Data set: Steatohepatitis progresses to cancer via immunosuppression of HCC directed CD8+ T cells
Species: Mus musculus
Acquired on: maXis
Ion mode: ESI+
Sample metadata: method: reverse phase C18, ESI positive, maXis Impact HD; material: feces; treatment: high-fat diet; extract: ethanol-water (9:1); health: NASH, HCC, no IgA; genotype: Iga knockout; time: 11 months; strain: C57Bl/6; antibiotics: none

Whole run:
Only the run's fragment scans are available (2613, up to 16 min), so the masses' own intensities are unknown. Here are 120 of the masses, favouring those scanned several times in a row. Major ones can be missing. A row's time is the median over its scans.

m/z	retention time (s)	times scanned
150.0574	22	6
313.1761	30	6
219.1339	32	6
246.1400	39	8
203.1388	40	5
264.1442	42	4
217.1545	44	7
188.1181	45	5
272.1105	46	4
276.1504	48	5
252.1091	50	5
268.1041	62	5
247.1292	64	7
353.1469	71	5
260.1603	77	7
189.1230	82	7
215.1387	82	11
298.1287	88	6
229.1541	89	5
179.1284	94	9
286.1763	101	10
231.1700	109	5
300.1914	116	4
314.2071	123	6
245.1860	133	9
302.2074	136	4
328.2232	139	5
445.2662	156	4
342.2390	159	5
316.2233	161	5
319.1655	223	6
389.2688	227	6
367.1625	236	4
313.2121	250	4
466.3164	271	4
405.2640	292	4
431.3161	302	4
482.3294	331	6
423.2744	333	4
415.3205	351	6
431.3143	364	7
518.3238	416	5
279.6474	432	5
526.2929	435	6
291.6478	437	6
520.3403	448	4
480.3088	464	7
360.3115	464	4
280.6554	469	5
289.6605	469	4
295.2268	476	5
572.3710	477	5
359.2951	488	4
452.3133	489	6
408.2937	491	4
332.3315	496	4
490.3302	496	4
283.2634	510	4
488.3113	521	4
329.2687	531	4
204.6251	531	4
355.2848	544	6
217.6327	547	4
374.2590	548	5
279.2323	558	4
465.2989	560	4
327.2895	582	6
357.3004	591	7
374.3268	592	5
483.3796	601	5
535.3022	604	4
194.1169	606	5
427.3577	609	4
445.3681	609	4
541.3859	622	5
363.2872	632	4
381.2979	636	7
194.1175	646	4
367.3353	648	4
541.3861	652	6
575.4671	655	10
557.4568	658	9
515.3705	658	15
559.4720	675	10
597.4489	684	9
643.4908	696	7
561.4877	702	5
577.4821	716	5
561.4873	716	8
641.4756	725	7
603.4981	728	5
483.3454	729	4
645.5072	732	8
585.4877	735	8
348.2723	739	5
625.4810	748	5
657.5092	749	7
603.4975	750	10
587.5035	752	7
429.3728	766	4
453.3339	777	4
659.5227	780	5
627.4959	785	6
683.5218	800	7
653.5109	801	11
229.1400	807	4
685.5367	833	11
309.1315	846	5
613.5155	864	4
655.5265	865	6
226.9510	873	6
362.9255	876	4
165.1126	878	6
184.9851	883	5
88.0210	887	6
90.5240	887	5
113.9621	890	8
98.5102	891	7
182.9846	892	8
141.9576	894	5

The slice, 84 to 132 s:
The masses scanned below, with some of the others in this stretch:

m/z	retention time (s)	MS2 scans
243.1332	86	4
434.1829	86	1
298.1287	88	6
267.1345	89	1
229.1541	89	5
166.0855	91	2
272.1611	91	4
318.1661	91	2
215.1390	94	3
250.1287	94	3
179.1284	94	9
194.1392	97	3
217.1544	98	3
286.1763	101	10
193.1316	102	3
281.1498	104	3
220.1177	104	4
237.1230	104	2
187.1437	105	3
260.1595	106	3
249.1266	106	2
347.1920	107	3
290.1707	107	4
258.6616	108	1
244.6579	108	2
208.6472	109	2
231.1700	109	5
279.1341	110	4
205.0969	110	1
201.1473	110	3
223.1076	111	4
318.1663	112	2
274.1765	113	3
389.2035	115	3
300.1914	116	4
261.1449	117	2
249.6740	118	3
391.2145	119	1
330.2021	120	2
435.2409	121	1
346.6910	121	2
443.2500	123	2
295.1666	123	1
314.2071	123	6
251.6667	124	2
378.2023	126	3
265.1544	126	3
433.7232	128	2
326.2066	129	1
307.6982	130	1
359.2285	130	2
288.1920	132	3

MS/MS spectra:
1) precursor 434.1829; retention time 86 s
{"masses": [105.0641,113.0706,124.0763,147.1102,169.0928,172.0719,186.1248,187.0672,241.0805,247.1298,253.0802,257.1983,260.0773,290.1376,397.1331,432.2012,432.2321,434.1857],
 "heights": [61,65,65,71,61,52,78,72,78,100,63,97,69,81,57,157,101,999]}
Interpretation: By mass alone: 113.0706 C5H9N2O+. Formula: undetermined. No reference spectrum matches.

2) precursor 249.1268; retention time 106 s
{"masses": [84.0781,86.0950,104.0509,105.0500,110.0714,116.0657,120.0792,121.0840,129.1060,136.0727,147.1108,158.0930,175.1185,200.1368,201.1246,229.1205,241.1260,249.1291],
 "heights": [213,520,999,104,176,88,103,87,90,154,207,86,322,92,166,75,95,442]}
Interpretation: Composition C10H21N2O3S+; not identified further. A better scan would help confirm this.

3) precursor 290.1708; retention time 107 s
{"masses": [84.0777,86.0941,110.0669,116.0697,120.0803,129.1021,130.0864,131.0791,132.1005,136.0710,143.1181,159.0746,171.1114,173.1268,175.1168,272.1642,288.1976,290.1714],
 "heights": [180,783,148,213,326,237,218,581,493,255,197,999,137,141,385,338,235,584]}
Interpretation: By mass alone: 129.1021 C6H13N2O+, 120.0803 C8H10N+, 116.0697 C5H10NO2+. Often a marker: 120.0803 (phenylalanine immonium); isomers are possible. Formula: undetermined. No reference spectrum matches.

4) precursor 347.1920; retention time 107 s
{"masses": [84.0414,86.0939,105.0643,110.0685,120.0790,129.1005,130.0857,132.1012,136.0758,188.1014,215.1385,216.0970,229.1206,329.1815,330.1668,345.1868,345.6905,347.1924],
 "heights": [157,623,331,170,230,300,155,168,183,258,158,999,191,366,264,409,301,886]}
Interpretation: Ion formula probably C14H27N4O6+.
Structure candidates for C14H26N4O6 [M+H]+, most likely first: Gln-Ser-Leu, CC(C)CC(NC(=O)C(CO)NC(=O)C(N)CCC(N)=O)C(=O)O (6%); Ser-Gln-Leu, CC(C)CC(NC(=O)C(CCC(N)=O)NC(=O)C(N)CO)C(=O)O (6%); Leu-Gln-Ser, CC(C)CC(N)C(=O)NC(CCC(N)=O)C(=O)NC(CO)C(=O)O (5%); Asn-Ile-Thr, CCC(C)C(NC(=O)C(N)CC(N)=O)C(=O)NC(C(=O)O)C(C)O (4%); Ser-Gln-Ile, CCC(C)C(NC(=O)C(CCC(N)=O)NC(=O)C(N)CO)C(=O)O (3%); none of these (76%)
Annotated peaks: 105.0643 C3H9N2O2+; 129.1005 C6H13N2O+; 130.0857 C6H12NO2+; 132.1012 C6H14NO2+; 136.0758 C8H10NO+; 188.1014 C7H14N3O3+; 215.1385 C10H19N2O3+; 216.0970 C8H14N3O4+; 229.1206 C13H15N3O+•; 329.1815 C14H25N4O5+; 347.1924 precursor

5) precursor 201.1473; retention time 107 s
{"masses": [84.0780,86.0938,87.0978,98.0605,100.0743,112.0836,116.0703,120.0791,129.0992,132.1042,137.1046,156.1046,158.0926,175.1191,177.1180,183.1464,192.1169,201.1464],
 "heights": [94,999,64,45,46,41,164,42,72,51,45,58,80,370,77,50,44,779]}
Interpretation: Ion formula probably C11H21O3+. Possibly formed in the source. Some main peaks are unassigned, so the spectrum may be mixed.

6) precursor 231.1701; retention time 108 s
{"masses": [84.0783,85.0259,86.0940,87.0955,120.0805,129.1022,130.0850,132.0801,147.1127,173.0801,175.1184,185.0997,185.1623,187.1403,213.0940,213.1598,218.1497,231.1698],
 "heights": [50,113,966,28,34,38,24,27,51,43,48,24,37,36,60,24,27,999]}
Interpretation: Composition C11H23N2O3+; not identified further. A better scan would help confirm this. Some main peaks are unassigned, so the spectrum may be mixed.

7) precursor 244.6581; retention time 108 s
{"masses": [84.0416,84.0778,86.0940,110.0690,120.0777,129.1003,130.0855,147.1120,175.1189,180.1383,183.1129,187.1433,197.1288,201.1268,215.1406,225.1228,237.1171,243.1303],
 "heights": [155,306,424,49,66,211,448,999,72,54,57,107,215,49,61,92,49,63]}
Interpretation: Formula: undetermined. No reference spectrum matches.

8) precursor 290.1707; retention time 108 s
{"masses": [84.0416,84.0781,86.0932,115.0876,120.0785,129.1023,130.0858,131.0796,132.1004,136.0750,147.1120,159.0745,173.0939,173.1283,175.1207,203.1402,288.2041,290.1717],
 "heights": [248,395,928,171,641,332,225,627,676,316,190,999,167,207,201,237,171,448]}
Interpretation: Composition C12H24N3O5+; not identified further. A better scan would help confirm this.

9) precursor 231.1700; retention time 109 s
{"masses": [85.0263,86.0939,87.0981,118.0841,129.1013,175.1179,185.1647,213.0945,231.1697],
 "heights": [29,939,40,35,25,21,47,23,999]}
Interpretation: Composition C11H23N2O3+; not identified further. A better scan would help confirm this.

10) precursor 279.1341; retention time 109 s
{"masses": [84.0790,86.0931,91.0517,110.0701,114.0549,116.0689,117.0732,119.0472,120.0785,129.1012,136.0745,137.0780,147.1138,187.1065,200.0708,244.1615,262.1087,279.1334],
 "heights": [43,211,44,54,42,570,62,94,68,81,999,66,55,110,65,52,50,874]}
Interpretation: Ion C14H19N2O4+, likely [M+H]+ of C14H18N2O4; structure open. Likely class: Carboxylic acids and derivatives. A better scan would help confirm this.
Structure candidates for C14H18N2O4 [M+H]+, most likely first: tyrosyl-proline, NC(Cc1ccc(O)cc1)C(=O)N1CCCC1C(=O)O (16%); none of these (84%)
Annotated peaks: 114.0549 C5H8NO2+; 129.1012 C6H13N2O+; 136.0745 C8H10NO+; 187.1065 C8H15N2O3+; 279.1334 precursor

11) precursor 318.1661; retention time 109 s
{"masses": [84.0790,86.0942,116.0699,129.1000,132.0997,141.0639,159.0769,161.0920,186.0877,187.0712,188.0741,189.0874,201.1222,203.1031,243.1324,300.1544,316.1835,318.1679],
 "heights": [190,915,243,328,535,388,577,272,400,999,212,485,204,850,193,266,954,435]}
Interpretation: Composition C13H24N3O6+; not identified further. A better scan would help confirm this.

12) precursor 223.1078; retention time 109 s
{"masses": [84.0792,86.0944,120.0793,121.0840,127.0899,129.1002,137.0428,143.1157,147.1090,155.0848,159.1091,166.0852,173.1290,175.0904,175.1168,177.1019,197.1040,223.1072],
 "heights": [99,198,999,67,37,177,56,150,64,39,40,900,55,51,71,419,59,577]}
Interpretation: Likely Glycyl-phenylalanine, NCC(=O)NC(Cc1ccccc1)C(=O)O or a close isomer (C11H14N2O3, [M+H]+). Likely class: Carboxylic acids and derivatives. A better scan would help confirm this.
Annotated peaks: 120.0793 C8H10N+; 166.0852 C9H12NO2+; 177.1019 C10H13N2O+; 223.1072 precursor

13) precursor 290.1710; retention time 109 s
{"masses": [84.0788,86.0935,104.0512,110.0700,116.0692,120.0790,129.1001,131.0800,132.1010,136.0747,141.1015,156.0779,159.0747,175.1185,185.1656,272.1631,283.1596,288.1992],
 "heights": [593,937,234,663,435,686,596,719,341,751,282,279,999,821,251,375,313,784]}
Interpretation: By mass alone: 159.0747 C6H11N2O3+, 141.1015 C7H13N2O+, 131.0800 C5H11N2O2+, 116.0692 C5H10NO2+, 110.0700 C5H8N3+. Often a marker: 110.0700 (histidine immonium); isomers are possible. Formula: undetermined. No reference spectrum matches.

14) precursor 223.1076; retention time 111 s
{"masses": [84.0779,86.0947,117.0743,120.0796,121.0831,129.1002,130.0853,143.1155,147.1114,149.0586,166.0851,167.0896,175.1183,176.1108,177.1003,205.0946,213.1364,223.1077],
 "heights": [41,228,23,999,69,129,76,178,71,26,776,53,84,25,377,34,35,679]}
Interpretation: Likely Glycyl-phenylalanine, NCC(=O)NC(Cc1ccccc1)C(=O)O or a close isomer (C11H14N2O3, [M+H]+). Likely class: Carboxylic acids and derivatives. A better scan would help confirm this.
Annotated peaks: 120.0796 C8H10N+; 130.0853 C6H12NO2+; 166.0851 C9H12NO2+; 177.1003 C10H13N2O+; 223.1077 precursor

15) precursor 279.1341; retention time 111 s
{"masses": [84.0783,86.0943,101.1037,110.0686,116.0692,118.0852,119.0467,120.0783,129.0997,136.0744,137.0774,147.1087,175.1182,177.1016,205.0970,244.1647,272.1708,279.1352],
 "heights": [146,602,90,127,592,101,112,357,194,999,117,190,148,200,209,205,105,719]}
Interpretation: By mass alone: 118.0852 C5H12NO2+, 116.0692 C5H10NO2+. Formula: undetermined. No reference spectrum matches.

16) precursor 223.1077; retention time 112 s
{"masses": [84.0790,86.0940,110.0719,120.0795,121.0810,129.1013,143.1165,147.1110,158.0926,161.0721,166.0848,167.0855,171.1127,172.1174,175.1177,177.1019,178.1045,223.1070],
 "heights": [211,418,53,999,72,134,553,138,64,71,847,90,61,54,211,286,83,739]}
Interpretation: [M+H]+ of C11H14N2O3; a weak lead is Glycyl-phenylalanine, NCC(=O)NC(Cc1ccccc1)C(=O)O or something close to it. Likely class: Carboxylic acids and derivatives. A better scan would help confirm this.
Annotated peaks: 120.0795 C8H10N+; 166.0848 C9H12NO2+; 177.1019 C10H13N2O+; 223.1070 precursor

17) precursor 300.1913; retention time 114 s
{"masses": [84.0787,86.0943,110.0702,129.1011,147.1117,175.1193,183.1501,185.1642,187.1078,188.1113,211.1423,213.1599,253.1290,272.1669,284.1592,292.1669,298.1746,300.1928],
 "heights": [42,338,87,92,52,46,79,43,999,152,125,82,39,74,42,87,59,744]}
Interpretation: By mass alone: 147.1117 C6H15N2O2+, 110.0702 C5H8N3+. Formula: undetermined. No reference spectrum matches.

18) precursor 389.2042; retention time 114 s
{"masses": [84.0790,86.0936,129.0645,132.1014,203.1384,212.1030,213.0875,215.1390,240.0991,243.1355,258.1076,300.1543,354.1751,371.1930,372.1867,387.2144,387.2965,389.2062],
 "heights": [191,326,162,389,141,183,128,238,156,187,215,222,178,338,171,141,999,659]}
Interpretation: Precursor loses H2O to 371.1930. By mass alone: 132.1014 C6H14NO2+, 129.0645 C5H9N2O2+. Formula: undetermined. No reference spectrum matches.

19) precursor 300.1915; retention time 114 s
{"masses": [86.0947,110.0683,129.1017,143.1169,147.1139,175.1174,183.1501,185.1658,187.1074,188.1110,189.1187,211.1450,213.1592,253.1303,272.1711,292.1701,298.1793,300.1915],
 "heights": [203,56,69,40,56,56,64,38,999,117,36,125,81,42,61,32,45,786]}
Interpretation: [M+H]+ of C14H25N3O4; a weak lead is Ala-Pro-Ile, CCC(C)C(NC(=O)C1CCCN1C(=O)C(C)N)C(=O)O or something close to it. A better scan would help confirm this.
Structure candidates for C14H25N3O4 [M+H]+, most likely first: Ala-Pro-Ile, CCC(C)C(NC(=O)C1CCCN1C(=O)C(C)N)C(=O)O (35%); Ala-Pro-Leu, CC(C)CC(NC(=O)C1CCCN1C(=O)C(C)N)C(=O)O (16%); none of these (49%)
Annotated peaks: 129.1017 C6H13N2O+; 187.1074 C8H15N2O3+; 213.1592 C11H21N2O2+; 300.1915 precursor

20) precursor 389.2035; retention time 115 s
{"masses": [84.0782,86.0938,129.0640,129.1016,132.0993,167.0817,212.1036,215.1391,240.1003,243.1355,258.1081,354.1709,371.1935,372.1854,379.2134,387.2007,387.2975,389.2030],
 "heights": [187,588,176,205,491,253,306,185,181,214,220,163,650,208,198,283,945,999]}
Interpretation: Ion C16H29N4O7+, likely [M+H]+ of C16H28N4O7; structure open.
Annotated peaks: 129.1016 C6H13N2O+; 240.1003 C15H14NO2+; 243.1355 C14H17N3O+•; 389.2030 precursor

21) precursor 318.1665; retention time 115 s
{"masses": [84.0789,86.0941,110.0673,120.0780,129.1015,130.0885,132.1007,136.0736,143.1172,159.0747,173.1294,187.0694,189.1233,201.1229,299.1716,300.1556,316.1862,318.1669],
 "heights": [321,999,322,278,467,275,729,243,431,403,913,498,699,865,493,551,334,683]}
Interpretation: Precursor loses C5H7NO3 to 189.1233. By mass alone: 143.1172 C7H15N2O+, 129.1015 C6H13N2O+. Formula: undetermined. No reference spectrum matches.

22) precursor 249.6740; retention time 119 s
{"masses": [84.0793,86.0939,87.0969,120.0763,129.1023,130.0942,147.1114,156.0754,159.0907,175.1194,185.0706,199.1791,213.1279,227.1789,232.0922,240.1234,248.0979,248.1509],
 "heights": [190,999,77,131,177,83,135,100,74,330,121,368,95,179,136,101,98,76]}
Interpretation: Formula: undetermined. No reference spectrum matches.

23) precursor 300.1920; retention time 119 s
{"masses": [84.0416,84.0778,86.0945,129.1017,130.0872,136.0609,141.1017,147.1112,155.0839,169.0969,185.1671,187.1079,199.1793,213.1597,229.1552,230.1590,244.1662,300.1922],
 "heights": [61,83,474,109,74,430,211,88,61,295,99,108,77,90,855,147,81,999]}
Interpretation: By mass alone: 147.1112 C6H15N2O2+, 141.1017 C7H13N2O+, 129.1017 C6H13N2O+. Formula: undetermined. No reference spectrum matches.

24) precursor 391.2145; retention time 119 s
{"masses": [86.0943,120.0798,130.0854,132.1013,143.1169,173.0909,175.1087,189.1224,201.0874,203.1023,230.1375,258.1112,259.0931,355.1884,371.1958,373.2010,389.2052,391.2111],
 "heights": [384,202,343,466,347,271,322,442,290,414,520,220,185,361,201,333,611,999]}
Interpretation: Precursor loses H2O to 373.2010. By mass alone: 173.0909 C7H13N2O3+, 132.1013 C6H14NO2+, 120.0798 C8H10N+. Often a marker: 120.0798 (phenylalanine immonium); isomers are possible. Formula: undetermined. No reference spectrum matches.

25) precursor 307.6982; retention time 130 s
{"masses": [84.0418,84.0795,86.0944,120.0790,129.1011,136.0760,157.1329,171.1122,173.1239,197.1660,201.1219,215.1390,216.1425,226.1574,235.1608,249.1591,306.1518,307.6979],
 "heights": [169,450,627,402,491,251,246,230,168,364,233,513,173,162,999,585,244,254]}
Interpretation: By mass alone: 84.0795 C5H10N+. Often a marker: 84.0795 (lysine or pipecolate immonium); isomers are possible. Formula: undetermined. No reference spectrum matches.

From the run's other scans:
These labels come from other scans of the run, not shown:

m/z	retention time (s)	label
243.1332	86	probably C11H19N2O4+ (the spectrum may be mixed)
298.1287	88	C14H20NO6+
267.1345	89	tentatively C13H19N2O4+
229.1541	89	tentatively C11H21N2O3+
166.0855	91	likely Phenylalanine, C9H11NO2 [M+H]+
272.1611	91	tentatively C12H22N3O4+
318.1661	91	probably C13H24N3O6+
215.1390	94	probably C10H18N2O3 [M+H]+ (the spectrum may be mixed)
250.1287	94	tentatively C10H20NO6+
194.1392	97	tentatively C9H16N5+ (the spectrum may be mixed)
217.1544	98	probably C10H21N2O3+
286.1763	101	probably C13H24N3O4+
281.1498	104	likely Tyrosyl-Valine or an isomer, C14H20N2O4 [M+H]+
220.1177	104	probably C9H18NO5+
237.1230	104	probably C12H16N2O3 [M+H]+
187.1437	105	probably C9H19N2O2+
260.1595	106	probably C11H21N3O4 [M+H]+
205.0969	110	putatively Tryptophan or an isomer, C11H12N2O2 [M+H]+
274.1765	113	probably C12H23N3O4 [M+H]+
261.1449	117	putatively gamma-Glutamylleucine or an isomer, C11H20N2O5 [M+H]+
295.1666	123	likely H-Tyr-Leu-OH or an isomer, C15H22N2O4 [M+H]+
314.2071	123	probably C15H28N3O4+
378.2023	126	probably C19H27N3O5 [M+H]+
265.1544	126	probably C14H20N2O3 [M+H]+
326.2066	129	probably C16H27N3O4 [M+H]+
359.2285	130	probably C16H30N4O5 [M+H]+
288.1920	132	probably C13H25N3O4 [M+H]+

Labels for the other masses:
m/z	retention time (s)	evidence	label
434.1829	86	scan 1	unlabelled
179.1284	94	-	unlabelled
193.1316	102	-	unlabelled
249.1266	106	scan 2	probably C10H21N2O3S+
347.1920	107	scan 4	tentatively C14H27N4O6+
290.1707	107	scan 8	probably C12H24N3O5+
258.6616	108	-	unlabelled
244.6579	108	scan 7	unlabelled
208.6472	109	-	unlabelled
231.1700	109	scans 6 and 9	probably C11H23N2O3+ (the spectrum may be mixed)
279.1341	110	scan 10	probably C14H18N2O4 [M+H]+
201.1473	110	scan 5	tentatively C11H21O3+ (the spectrum may be mixed)
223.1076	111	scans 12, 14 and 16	likely Glycyl-phenylalanine or an isomer, C11H14N2O3 [M+H]+
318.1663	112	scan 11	probably C13H24N3O6+
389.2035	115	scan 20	probably C16H28N4O7 [M+H]+
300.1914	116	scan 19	tentatively Ala-Pro-Ile or an isomer, C14H25N3O4 [M+H]+
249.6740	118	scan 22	unlabelled
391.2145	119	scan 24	unlabelled
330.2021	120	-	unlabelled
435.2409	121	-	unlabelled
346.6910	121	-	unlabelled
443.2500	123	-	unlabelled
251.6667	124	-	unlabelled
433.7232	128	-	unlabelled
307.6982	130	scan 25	unlabelled